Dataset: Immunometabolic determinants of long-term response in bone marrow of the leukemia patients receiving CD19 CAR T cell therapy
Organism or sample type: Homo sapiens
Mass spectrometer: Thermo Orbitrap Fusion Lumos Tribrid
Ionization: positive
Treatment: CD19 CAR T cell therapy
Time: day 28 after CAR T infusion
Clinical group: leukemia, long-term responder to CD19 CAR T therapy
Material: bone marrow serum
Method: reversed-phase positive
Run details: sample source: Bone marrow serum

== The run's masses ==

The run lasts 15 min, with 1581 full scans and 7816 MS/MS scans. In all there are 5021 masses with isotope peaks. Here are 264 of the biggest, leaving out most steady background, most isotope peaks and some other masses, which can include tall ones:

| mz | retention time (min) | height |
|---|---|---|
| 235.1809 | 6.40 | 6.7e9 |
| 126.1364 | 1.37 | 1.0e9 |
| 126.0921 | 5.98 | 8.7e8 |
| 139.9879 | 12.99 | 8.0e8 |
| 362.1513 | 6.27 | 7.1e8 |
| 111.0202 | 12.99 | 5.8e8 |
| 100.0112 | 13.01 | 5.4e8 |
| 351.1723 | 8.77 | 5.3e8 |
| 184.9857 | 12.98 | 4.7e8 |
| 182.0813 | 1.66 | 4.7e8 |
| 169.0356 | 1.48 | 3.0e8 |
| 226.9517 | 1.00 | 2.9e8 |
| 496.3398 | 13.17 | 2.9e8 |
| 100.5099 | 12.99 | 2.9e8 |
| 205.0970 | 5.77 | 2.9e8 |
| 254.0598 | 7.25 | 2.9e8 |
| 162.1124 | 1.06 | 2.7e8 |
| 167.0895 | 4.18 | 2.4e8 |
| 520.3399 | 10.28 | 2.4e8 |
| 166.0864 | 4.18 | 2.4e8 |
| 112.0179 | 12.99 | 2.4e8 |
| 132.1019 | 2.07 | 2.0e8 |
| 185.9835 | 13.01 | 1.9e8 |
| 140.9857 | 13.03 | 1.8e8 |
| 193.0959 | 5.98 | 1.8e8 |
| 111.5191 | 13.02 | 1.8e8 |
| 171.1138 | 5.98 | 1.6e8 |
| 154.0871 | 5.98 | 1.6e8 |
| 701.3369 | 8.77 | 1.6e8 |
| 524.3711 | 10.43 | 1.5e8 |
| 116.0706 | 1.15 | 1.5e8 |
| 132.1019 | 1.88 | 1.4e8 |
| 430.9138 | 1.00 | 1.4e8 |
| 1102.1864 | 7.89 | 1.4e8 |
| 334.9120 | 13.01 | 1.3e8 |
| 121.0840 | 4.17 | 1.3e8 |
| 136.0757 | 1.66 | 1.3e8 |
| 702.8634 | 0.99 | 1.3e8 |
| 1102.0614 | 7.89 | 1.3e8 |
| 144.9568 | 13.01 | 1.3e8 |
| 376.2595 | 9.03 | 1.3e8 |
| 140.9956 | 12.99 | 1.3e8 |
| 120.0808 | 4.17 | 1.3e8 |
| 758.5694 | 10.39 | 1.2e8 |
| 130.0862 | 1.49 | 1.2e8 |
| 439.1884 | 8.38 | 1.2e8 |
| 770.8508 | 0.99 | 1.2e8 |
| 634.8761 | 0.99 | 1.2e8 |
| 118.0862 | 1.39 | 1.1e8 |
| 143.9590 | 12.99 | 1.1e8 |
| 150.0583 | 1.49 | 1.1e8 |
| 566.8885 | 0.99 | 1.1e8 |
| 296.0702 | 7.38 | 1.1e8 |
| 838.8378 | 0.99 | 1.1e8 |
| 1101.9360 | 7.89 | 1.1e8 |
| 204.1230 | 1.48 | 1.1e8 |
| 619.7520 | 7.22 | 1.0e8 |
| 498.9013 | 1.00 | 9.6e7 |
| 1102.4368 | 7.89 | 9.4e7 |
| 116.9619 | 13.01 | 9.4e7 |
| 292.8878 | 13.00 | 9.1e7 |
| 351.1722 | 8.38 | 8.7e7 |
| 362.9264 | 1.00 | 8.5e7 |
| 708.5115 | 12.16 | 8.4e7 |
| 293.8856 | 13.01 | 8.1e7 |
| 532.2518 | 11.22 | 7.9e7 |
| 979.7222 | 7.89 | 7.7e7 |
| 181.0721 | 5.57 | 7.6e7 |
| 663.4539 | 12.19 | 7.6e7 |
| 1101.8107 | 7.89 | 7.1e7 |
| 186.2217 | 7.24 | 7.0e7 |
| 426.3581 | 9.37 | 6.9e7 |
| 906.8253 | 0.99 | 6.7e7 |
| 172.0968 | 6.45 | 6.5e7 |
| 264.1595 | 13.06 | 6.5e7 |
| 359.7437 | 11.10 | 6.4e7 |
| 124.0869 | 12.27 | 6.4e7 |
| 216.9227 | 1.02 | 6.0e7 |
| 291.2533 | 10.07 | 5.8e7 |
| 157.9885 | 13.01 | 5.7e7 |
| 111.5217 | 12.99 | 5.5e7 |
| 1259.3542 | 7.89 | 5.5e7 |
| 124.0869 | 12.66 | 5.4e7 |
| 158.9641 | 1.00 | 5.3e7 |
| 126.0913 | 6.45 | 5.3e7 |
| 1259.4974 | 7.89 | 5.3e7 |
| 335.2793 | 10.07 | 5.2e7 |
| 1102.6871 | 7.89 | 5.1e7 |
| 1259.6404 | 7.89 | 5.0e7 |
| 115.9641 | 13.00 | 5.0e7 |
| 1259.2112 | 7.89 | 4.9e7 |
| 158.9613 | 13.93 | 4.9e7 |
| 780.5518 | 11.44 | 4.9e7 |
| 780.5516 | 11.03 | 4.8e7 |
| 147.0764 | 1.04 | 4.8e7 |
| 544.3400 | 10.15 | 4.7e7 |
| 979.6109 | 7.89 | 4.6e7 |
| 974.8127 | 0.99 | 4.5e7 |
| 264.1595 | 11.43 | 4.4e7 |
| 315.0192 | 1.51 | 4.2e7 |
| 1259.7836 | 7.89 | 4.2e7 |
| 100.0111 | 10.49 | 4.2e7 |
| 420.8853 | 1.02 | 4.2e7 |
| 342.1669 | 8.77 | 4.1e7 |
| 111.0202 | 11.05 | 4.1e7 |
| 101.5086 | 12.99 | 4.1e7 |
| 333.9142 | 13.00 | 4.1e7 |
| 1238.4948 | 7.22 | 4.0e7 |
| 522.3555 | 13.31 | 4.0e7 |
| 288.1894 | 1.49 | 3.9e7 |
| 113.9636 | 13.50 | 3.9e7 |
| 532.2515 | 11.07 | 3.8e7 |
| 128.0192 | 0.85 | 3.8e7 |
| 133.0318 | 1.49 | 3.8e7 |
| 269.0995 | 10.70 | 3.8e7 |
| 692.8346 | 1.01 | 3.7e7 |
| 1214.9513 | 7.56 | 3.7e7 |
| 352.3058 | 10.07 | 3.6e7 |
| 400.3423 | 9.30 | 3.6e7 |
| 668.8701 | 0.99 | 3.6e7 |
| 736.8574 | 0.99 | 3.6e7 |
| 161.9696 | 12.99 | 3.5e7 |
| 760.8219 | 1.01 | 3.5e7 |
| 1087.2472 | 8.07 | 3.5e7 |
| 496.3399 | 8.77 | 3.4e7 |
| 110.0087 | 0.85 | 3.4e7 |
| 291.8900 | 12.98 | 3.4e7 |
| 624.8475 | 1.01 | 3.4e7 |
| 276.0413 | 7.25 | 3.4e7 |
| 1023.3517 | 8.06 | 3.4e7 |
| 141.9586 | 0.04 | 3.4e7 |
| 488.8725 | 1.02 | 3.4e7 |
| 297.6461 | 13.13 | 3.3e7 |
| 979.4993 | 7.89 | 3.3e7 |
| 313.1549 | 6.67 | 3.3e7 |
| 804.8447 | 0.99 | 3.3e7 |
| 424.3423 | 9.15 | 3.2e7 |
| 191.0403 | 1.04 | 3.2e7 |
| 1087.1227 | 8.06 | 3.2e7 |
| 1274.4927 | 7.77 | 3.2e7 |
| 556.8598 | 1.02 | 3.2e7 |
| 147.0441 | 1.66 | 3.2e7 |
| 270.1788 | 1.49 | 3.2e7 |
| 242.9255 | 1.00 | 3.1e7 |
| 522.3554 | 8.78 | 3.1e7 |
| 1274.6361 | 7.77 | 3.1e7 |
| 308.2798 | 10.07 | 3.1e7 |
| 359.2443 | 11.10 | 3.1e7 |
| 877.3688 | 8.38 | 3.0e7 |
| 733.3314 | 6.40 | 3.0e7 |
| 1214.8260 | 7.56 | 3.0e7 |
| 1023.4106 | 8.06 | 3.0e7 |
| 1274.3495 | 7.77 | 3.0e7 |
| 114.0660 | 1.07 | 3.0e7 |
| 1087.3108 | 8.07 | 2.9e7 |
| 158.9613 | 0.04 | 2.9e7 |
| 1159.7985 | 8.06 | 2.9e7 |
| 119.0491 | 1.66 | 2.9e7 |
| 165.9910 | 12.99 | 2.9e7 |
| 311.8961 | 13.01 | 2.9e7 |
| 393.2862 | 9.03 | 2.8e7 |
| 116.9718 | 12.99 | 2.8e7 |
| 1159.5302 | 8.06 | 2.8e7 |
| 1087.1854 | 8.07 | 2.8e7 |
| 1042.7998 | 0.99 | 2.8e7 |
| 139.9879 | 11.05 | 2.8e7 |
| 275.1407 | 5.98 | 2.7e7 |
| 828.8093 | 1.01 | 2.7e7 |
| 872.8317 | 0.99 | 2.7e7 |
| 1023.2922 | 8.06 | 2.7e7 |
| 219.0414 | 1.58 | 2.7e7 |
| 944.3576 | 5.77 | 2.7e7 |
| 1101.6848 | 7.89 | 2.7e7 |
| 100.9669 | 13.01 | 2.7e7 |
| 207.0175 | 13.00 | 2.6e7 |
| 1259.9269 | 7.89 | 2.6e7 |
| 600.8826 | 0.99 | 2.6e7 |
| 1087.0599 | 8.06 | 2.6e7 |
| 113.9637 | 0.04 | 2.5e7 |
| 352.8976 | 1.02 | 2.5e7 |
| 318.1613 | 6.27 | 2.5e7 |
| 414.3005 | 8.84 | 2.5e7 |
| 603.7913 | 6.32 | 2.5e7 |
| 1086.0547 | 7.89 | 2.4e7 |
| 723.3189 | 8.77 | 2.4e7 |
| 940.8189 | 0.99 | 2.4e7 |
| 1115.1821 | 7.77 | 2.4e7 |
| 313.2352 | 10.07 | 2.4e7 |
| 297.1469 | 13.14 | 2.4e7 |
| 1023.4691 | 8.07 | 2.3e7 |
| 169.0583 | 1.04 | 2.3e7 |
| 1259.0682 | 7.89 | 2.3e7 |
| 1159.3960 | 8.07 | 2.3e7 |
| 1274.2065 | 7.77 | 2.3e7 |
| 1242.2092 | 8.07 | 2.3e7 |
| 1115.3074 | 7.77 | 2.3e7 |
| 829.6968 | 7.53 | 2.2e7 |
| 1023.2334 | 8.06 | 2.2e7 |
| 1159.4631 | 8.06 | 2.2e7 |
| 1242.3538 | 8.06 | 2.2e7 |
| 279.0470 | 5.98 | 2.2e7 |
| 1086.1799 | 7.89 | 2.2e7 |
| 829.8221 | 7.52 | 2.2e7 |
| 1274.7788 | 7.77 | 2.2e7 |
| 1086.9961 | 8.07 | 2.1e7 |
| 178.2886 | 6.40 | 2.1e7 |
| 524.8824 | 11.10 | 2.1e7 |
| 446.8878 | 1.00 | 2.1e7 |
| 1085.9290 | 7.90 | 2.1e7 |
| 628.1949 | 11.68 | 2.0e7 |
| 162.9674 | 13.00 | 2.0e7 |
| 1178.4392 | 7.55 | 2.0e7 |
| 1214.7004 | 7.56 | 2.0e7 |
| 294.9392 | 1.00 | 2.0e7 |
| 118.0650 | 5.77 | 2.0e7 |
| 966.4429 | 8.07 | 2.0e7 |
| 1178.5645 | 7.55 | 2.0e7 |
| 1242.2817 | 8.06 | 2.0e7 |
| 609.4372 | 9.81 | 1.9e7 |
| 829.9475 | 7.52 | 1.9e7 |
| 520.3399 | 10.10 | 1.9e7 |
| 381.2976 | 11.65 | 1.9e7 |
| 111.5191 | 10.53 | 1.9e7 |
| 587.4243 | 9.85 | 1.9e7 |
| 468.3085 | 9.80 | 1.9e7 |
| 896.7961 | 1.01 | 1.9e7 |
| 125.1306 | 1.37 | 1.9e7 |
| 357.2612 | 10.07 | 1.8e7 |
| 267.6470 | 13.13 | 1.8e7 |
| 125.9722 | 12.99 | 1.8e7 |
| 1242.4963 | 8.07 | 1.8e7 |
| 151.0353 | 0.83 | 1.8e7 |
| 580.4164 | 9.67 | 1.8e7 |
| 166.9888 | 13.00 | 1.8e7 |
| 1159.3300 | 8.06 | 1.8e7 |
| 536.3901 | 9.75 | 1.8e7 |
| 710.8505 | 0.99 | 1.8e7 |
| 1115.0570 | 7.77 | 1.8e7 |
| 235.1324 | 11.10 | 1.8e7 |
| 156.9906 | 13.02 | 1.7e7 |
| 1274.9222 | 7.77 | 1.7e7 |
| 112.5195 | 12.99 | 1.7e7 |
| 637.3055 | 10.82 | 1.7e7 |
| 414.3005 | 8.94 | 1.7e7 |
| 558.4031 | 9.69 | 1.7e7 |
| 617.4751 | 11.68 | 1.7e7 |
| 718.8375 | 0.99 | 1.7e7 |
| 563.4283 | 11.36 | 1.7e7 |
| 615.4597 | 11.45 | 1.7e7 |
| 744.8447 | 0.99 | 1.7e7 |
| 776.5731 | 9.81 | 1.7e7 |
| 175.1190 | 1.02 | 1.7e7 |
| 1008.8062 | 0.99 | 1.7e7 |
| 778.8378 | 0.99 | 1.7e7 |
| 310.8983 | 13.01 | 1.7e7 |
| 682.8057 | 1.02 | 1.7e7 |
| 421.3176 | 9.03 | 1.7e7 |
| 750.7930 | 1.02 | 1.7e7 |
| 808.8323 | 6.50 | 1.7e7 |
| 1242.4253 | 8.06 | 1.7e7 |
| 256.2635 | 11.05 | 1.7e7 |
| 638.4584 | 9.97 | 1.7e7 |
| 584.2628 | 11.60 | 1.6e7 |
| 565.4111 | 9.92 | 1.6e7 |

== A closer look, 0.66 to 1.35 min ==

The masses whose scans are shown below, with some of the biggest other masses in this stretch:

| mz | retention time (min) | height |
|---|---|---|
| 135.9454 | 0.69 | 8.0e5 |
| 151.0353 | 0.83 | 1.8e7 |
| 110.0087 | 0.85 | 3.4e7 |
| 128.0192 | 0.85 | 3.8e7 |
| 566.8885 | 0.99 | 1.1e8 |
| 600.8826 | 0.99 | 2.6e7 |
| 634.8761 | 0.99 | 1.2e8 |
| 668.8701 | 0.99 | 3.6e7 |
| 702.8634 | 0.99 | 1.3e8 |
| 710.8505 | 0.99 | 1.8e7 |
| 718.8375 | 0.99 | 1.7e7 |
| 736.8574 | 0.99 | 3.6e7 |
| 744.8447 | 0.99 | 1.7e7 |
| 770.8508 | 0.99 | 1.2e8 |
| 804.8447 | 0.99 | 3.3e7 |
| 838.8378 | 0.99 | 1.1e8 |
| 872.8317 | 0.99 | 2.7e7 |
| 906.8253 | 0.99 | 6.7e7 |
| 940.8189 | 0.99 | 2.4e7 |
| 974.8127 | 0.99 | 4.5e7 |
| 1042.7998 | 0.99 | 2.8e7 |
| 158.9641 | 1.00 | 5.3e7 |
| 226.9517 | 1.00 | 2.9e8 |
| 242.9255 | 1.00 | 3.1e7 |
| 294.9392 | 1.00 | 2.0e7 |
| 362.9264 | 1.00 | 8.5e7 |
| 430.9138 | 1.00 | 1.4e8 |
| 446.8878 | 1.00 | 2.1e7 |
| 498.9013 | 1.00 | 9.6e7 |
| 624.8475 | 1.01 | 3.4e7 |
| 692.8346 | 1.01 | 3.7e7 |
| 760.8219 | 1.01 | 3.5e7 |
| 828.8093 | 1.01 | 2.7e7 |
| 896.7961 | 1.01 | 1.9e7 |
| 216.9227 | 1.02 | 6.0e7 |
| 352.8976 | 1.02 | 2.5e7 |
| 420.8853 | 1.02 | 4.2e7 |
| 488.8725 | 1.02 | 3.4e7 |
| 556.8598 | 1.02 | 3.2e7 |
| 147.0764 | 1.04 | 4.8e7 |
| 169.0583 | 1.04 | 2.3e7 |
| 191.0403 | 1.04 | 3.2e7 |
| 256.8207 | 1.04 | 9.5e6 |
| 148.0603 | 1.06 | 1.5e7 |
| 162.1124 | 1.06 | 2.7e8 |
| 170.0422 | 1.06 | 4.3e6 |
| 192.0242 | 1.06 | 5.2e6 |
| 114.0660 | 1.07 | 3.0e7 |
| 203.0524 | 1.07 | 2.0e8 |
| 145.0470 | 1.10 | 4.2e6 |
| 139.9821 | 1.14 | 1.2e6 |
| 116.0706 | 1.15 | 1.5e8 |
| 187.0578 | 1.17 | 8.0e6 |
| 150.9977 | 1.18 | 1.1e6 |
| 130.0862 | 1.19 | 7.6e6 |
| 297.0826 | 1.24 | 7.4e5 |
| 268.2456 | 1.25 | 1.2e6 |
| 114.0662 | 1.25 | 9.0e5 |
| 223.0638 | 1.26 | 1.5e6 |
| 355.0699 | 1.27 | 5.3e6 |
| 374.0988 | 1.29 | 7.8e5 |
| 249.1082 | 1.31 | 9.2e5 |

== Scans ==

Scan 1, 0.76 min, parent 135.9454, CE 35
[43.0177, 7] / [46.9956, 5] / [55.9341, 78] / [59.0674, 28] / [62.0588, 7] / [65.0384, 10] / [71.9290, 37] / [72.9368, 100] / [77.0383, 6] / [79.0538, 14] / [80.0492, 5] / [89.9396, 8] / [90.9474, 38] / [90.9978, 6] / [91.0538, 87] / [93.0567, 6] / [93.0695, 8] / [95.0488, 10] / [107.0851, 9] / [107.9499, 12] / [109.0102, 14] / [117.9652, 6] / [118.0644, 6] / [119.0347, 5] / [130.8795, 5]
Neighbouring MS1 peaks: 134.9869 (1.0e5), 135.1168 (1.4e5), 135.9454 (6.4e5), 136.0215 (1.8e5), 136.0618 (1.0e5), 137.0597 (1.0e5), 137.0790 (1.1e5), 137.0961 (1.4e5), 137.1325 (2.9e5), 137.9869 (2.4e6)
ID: Likely iron adduct ion: FeCH4O4+. Estimated probability 0.97.

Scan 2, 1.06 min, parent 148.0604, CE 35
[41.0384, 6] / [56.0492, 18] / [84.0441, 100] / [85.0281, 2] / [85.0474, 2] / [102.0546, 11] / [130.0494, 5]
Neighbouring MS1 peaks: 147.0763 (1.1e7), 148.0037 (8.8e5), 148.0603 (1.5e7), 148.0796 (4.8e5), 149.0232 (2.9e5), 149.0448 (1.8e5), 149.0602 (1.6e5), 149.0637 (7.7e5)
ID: Level 2: glutamic acid | C5H9NO4 | [M+H]+ | NC(CCC(=O)O)C(=O)O A positional isomer or stereoisomer could give the same spectrum.
Assigned peaks: 41.0384 C3H5+ | 56.0492 C3H6N+ | 84.0441 C4H6NO+ | 85.0281 C4H5O2+ | 102.0546 C4H8NO2+

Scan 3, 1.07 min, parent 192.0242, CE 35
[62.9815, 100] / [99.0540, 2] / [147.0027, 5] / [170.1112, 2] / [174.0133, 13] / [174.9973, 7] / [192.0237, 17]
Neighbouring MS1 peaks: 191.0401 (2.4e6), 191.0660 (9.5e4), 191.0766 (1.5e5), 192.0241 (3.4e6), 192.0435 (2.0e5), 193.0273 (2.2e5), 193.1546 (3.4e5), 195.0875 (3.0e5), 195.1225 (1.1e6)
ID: Elutes with scan 2, and together they fit one molecule, C5H9NO4, as [M+H]+ there and [M+2Na-H]+ here. From this scan alone: Mass differences fit H2O to 174.0133, C5H7NO3 to 62.9815.

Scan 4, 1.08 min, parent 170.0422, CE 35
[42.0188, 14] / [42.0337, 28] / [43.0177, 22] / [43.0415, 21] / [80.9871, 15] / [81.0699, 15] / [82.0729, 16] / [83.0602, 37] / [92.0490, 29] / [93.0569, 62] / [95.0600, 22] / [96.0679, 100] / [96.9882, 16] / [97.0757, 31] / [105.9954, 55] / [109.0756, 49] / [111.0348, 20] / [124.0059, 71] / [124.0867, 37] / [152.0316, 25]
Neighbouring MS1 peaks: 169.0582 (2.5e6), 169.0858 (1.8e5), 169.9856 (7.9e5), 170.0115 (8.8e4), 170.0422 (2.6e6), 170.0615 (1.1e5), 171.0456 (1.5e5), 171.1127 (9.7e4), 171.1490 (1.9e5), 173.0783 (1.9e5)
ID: Appears at about the same time as scan 2, and the two masses fit one molecule, C5H9NO4, as [M+H]+ there and [M+Na]+ here. The ion is then C5H9NNaO4+.

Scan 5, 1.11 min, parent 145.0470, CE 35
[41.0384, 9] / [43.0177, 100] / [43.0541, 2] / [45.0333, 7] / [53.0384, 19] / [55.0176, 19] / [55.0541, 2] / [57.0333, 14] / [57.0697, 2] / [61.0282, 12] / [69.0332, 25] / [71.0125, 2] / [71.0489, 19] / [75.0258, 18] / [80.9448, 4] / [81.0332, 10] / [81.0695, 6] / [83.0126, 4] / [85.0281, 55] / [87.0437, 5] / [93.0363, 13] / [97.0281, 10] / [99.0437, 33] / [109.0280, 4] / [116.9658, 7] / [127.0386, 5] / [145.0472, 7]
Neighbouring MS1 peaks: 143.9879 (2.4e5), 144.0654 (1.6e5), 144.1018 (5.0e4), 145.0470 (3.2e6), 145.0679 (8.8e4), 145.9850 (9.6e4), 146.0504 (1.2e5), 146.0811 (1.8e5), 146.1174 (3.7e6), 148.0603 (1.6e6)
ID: Unknown.

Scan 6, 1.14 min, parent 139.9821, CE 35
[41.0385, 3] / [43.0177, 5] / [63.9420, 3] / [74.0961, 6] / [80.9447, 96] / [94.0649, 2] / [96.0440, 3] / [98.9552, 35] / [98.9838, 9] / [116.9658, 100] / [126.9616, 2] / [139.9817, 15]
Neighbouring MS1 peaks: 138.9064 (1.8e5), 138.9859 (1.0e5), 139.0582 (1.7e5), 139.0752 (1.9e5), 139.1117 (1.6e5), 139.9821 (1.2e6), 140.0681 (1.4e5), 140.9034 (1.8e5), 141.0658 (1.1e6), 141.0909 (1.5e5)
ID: Likely inorganic or metal-containing ion. Estimated probability 0.80.

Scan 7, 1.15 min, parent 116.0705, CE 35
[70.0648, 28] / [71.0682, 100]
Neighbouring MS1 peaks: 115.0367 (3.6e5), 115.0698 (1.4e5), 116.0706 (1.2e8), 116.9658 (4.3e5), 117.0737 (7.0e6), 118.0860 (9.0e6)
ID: Ion C5H10NO2+, likely [M+H]+ of C5H9NO2; structure open. Some main peaks are unassigned, so the spectrum may be mixed.

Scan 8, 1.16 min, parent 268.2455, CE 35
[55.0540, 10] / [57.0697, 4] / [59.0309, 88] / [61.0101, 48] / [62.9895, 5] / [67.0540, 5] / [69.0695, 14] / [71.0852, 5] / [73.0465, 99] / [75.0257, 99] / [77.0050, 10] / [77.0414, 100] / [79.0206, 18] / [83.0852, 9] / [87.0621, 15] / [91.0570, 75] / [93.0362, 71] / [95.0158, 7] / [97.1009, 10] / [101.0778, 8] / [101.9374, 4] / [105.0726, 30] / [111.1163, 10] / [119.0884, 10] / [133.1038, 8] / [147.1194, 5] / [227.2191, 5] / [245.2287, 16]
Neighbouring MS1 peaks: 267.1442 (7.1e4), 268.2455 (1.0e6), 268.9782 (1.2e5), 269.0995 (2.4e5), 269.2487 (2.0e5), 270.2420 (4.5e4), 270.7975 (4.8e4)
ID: No confident match or formula.

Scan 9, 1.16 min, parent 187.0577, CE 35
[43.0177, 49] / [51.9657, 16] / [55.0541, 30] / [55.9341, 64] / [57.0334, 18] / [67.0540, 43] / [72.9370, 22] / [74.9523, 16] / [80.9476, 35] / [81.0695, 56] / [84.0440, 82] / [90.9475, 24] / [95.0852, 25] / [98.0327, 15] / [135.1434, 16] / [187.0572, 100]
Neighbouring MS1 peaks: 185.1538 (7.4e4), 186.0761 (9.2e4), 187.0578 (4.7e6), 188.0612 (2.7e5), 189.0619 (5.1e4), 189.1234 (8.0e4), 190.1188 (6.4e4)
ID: Ion formula C6H12NaO5+; adduct and structure open.

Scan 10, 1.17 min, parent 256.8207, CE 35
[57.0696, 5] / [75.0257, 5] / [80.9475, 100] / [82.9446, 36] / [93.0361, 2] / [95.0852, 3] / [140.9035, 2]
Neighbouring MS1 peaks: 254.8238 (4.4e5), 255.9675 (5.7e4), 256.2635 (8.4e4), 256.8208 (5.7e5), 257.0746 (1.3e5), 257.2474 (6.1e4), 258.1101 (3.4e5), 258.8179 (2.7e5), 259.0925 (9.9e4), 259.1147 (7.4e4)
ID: Likely inorganic or metal-containing ion. Estimated probability 0.80.

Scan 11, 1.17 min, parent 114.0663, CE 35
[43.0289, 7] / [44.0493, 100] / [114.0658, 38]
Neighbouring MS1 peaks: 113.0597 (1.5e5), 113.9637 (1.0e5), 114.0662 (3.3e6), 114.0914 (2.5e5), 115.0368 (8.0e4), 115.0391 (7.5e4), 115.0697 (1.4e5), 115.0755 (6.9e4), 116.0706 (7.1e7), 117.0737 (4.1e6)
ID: [M+H]+ of C4H7N3O; probably Creatinine, CN1CC(=O)NC1=N or a near isomer. Estimated probability 0.71.
Assigned peaks: 44.0493 C2H6N+ | 114.0658 precursor
Ranked candidates for C4H7N3O [M+H]+: Creatinine, CN1CC(=O)NC1=N: 35% | other: 65%

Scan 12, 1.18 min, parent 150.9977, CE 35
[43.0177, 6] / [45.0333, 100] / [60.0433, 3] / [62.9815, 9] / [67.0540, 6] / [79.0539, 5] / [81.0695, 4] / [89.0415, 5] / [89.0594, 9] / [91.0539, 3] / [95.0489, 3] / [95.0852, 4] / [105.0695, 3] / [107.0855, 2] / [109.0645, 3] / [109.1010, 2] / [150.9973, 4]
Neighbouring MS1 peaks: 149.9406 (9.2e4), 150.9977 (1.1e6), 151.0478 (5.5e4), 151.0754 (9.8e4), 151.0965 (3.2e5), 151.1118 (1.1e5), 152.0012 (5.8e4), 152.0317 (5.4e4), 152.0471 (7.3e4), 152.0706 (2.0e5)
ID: Unassigned.

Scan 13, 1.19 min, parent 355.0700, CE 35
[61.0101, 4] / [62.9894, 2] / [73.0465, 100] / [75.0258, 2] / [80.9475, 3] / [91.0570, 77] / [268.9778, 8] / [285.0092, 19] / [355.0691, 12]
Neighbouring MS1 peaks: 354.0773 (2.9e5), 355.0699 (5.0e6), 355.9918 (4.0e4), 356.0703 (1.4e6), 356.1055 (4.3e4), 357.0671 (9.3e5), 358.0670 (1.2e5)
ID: Likely siloxane background ion. Estimated probability 0.95.

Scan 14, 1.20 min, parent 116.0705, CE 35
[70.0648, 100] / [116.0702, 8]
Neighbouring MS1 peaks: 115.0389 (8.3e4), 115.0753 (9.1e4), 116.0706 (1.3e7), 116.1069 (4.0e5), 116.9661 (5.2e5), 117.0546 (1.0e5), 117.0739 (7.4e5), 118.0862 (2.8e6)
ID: C5H9NO2, seen as [M+H]+; assigned to Proline, O=C(O)C1CCCN1. Estimated probability 0.90. Likely class: Carboxylic acids and derivatives. This scan alone may not settle the call.
Assigned peaks: 70.0648 C4H8N+ pyrrolinium (proline/pyrrolidine immonium) | 116.0702 precursor
Ranked candidates for C5H9NO2 [M+H]+: Proline, O=C(O)C1CCCN1: 90% | other: 10%

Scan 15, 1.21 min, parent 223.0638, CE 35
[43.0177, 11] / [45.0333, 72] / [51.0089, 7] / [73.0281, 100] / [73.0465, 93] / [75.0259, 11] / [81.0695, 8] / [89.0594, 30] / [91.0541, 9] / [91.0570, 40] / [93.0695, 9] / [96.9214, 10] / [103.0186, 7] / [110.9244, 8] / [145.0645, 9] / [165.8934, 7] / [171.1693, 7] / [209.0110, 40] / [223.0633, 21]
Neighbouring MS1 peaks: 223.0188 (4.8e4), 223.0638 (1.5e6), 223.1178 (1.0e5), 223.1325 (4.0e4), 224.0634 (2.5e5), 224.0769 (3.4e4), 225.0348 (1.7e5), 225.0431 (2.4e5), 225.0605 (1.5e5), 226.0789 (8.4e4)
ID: Likely metal adduct ion. This scan alone may not settle the call. Estimated probability 0.90.

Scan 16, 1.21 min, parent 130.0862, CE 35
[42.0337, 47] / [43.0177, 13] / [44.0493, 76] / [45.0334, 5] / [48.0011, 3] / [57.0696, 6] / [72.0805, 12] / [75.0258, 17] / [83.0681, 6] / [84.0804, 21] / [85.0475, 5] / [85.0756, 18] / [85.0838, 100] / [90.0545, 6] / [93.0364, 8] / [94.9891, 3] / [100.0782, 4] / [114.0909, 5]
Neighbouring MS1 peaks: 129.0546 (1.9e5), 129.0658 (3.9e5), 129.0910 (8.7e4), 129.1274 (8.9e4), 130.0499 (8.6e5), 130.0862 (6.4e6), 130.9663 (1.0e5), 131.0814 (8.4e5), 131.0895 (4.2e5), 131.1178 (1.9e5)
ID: Ion formula C6H12NO2+; adduct and structure open. Estimated probability 1.00.
Assigned peaks: 42.0337 C2H4N+ | 43.0177 C2H3O+ | 44.0493 C2H6N+ | 45.0334 C2H5O+ | 57.0696 C4H9+ | 72.0805 C4H10N+ | 84.0804 C5H10N+ | 90.0545 C3H8NO2+

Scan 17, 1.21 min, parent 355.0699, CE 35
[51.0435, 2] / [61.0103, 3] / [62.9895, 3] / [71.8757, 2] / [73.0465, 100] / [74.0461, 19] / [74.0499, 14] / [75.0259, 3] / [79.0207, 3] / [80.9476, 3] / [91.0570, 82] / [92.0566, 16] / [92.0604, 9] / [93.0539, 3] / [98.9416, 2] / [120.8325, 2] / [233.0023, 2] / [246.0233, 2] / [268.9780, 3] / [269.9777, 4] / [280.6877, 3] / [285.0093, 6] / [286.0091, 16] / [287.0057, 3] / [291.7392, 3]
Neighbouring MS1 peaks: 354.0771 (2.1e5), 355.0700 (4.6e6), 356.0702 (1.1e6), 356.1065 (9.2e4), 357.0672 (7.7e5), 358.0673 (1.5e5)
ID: Likely siloxane background ion. This scan alone may not settle the call. Estimated probability 0.93.

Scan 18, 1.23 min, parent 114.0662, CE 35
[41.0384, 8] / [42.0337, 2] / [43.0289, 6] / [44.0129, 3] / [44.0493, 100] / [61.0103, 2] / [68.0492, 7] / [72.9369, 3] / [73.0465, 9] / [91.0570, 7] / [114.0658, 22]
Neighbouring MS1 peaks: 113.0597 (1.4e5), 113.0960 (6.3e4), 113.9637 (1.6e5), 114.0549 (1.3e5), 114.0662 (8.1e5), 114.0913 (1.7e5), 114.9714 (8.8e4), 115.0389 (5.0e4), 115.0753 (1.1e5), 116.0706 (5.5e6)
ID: [M+H]+ of C4H7N3O; a weak lead is Creatinine, CN1CC(=O)NC1=N or something close to it. Estimated probability 0.68.
Assigned peaks: 41.0384 C3H5+ | 44.0493 C2H6N+ | 114.0658 precursor
Ranked candidates for C4H7N3O [M+H]+: Creatinine, CN1CC(=O)NC1=N: 34% | other: 66%

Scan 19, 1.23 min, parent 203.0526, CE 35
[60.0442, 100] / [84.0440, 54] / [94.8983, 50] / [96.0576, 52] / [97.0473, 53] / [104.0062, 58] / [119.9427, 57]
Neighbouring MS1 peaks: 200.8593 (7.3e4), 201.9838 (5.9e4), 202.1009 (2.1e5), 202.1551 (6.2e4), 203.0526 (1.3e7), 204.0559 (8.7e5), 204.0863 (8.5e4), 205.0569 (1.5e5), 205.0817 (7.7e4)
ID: Best ion formula, uncertain: C6H12NaO6+. This scan alone may not settle the call. Some main peaks are unassigned, so the spectrum may be mixed.

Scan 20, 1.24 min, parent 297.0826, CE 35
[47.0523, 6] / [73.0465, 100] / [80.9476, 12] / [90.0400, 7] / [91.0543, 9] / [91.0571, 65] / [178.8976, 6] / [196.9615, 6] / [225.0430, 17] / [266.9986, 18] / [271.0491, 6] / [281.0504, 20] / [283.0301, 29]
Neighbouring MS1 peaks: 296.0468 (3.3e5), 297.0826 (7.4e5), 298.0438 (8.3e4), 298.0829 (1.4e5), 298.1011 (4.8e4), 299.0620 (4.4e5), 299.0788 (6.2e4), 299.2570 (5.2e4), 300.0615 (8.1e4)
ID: Likely siloxane background ion. Estimated probability 0.95.

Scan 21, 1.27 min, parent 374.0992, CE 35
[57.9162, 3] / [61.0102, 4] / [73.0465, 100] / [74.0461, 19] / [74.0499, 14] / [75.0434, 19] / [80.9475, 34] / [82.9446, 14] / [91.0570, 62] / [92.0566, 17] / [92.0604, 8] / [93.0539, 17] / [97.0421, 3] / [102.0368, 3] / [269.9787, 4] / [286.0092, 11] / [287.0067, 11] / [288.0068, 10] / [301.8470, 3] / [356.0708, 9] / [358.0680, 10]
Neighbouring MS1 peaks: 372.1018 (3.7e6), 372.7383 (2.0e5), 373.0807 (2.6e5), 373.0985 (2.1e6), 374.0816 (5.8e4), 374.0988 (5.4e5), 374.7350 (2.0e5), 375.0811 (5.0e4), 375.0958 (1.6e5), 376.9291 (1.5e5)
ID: No annotation.

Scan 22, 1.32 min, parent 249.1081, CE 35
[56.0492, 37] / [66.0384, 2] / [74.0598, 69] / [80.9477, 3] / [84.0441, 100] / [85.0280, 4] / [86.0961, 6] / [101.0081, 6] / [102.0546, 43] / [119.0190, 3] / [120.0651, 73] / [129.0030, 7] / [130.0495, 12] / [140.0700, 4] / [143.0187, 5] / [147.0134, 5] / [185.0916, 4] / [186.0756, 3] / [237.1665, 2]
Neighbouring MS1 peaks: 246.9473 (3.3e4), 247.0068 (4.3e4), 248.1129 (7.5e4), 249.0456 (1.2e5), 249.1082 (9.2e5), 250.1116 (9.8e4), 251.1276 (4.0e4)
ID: [M+H]+ of C9H16N2O6; a weak lead is gamma-glutamylthreonine, CC(O)C(NC(=O)CCC(N)C(=O)O)C(=O)O or something close to it. Estimated probability 0.53.
Assigned peaks: 56.0492 C3H6N+ | 74.0598 C3H8NO+ | 84.0441 C4H6NO+ | 85.0280 C4H5O2+ | 86.0961 C5H12N+ | 102.0546 C4H8NO2+ | 120.0651 C4H10NO3+ | 130.0495 C5H8NO3+ | 140.0700 C7H10NO2+ | 185.0916 C8H13N2O3+
Ranked candidates for C9H16N2O6 [M+H]+: gamma-glutamylthreonine, CC(O)C(NC(=O)CCC(N)C(=O)O)C(=O)O: 45% | other: 55%

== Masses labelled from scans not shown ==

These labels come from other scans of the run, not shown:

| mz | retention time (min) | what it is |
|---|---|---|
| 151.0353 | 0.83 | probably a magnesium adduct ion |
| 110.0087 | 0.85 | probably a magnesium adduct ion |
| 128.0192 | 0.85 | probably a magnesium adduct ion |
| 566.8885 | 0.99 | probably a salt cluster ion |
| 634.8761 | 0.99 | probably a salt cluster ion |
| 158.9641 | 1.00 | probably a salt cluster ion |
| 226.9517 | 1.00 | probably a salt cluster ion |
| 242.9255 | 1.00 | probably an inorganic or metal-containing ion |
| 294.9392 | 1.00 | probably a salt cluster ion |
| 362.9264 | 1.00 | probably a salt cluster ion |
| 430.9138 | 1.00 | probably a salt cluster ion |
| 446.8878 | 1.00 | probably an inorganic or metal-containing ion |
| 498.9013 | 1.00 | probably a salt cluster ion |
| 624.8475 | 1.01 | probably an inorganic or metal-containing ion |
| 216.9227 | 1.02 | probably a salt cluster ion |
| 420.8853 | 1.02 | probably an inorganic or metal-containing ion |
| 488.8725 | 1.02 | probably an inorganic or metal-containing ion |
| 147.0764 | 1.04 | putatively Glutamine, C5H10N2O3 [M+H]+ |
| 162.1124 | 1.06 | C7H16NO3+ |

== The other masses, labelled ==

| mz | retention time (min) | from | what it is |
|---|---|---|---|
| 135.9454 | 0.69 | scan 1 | probably an iron adduct ion |
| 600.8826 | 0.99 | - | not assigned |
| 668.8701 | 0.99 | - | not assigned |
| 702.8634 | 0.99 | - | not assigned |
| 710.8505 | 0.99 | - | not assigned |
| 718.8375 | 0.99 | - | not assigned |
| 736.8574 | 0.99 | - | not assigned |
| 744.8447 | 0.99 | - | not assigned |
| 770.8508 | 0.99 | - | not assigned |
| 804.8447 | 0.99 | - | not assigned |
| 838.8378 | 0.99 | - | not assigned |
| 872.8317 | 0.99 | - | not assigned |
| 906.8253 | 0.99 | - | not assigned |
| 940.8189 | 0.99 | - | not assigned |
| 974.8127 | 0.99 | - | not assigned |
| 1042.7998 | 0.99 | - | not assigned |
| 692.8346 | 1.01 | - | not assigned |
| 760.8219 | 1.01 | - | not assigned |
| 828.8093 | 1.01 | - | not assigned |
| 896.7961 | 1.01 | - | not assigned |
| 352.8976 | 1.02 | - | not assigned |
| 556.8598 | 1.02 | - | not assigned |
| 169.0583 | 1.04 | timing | probably [M+Na]+ of the molecule that gives 147.0764 (putatively Glutamine) |
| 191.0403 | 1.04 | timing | probably [M+2Na-H]+ of the molecule that gives 147.0764 (putatively Glutamine) |
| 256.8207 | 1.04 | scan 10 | probably an inorganic or metal-containing ion |
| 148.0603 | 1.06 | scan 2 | putatively glutamic acid, C5H9NO4 [M+H]+ |
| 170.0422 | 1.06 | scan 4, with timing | probably [M+Na]+ of the molecule that gives 148.0603 (putatively glutamic acid) |
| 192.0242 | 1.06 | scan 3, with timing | probably [M+2Na-H]+ of the molecule that gives 148.0603 (putatively glutamic acid) |
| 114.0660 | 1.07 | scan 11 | likely Creatinine or an isomer, C4H7N3O [M+H]+ |
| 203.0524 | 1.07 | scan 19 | tentatively C6H12NaO6+ (the spectrum may be mixed) |
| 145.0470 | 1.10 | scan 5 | not assigned |
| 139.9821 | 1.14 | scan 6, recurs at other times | probably an inorganic or metal-containing ion (perhaps background, or a peak's tail) |
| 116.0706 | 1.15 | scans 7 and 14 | likely Proline, C5H9NO2 [M+H]+ |
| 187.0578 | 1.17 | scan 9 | probably C6H12NaO5+ |
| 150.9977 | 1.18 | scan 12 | not assigned |
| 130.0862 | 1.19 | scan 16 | C6H12NO2+ |
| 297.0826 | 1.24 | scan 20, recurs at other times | probably a siloxane background ion (perhaps background, or a peak's tail) |
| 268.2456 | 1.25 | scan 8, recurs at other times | not assigned (perhaps background, or a peak's tail) |
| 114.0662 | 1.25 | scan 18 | tentatively Creatinine or an isomer, C4H7N3O [M+H]+ |
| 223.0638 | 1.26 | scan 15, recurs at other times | probably a metal adduct ion (perhaps background, or a peak's tail) |
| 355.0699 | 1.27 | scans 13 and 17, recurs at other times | probably a siloxane background ion (perhaps background, or a peak's tail) |
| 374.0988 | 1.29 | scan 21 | not assigned |
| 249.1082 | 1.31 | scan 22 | tentatively gamma-glutamylthreonine or an isomer, C9H16N2O6 [M+H]+ |

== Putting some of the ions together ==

- At 1.04 min, 3 masses probably come from one molecule, putatively Glutamine (C5H10N2O3): 147.0764 [M+H]+, 169.0583 [M+Na]+ and 191.0403 [M+2Na-H]+.
- At 1.06 min, 3 masses probably come from one molecule, putatively glutamic acid (C5H9NO4): 148.0603 [M+H]+, 170.0422 [M+Na]+ and 192.0242 [M+2Na-H]+.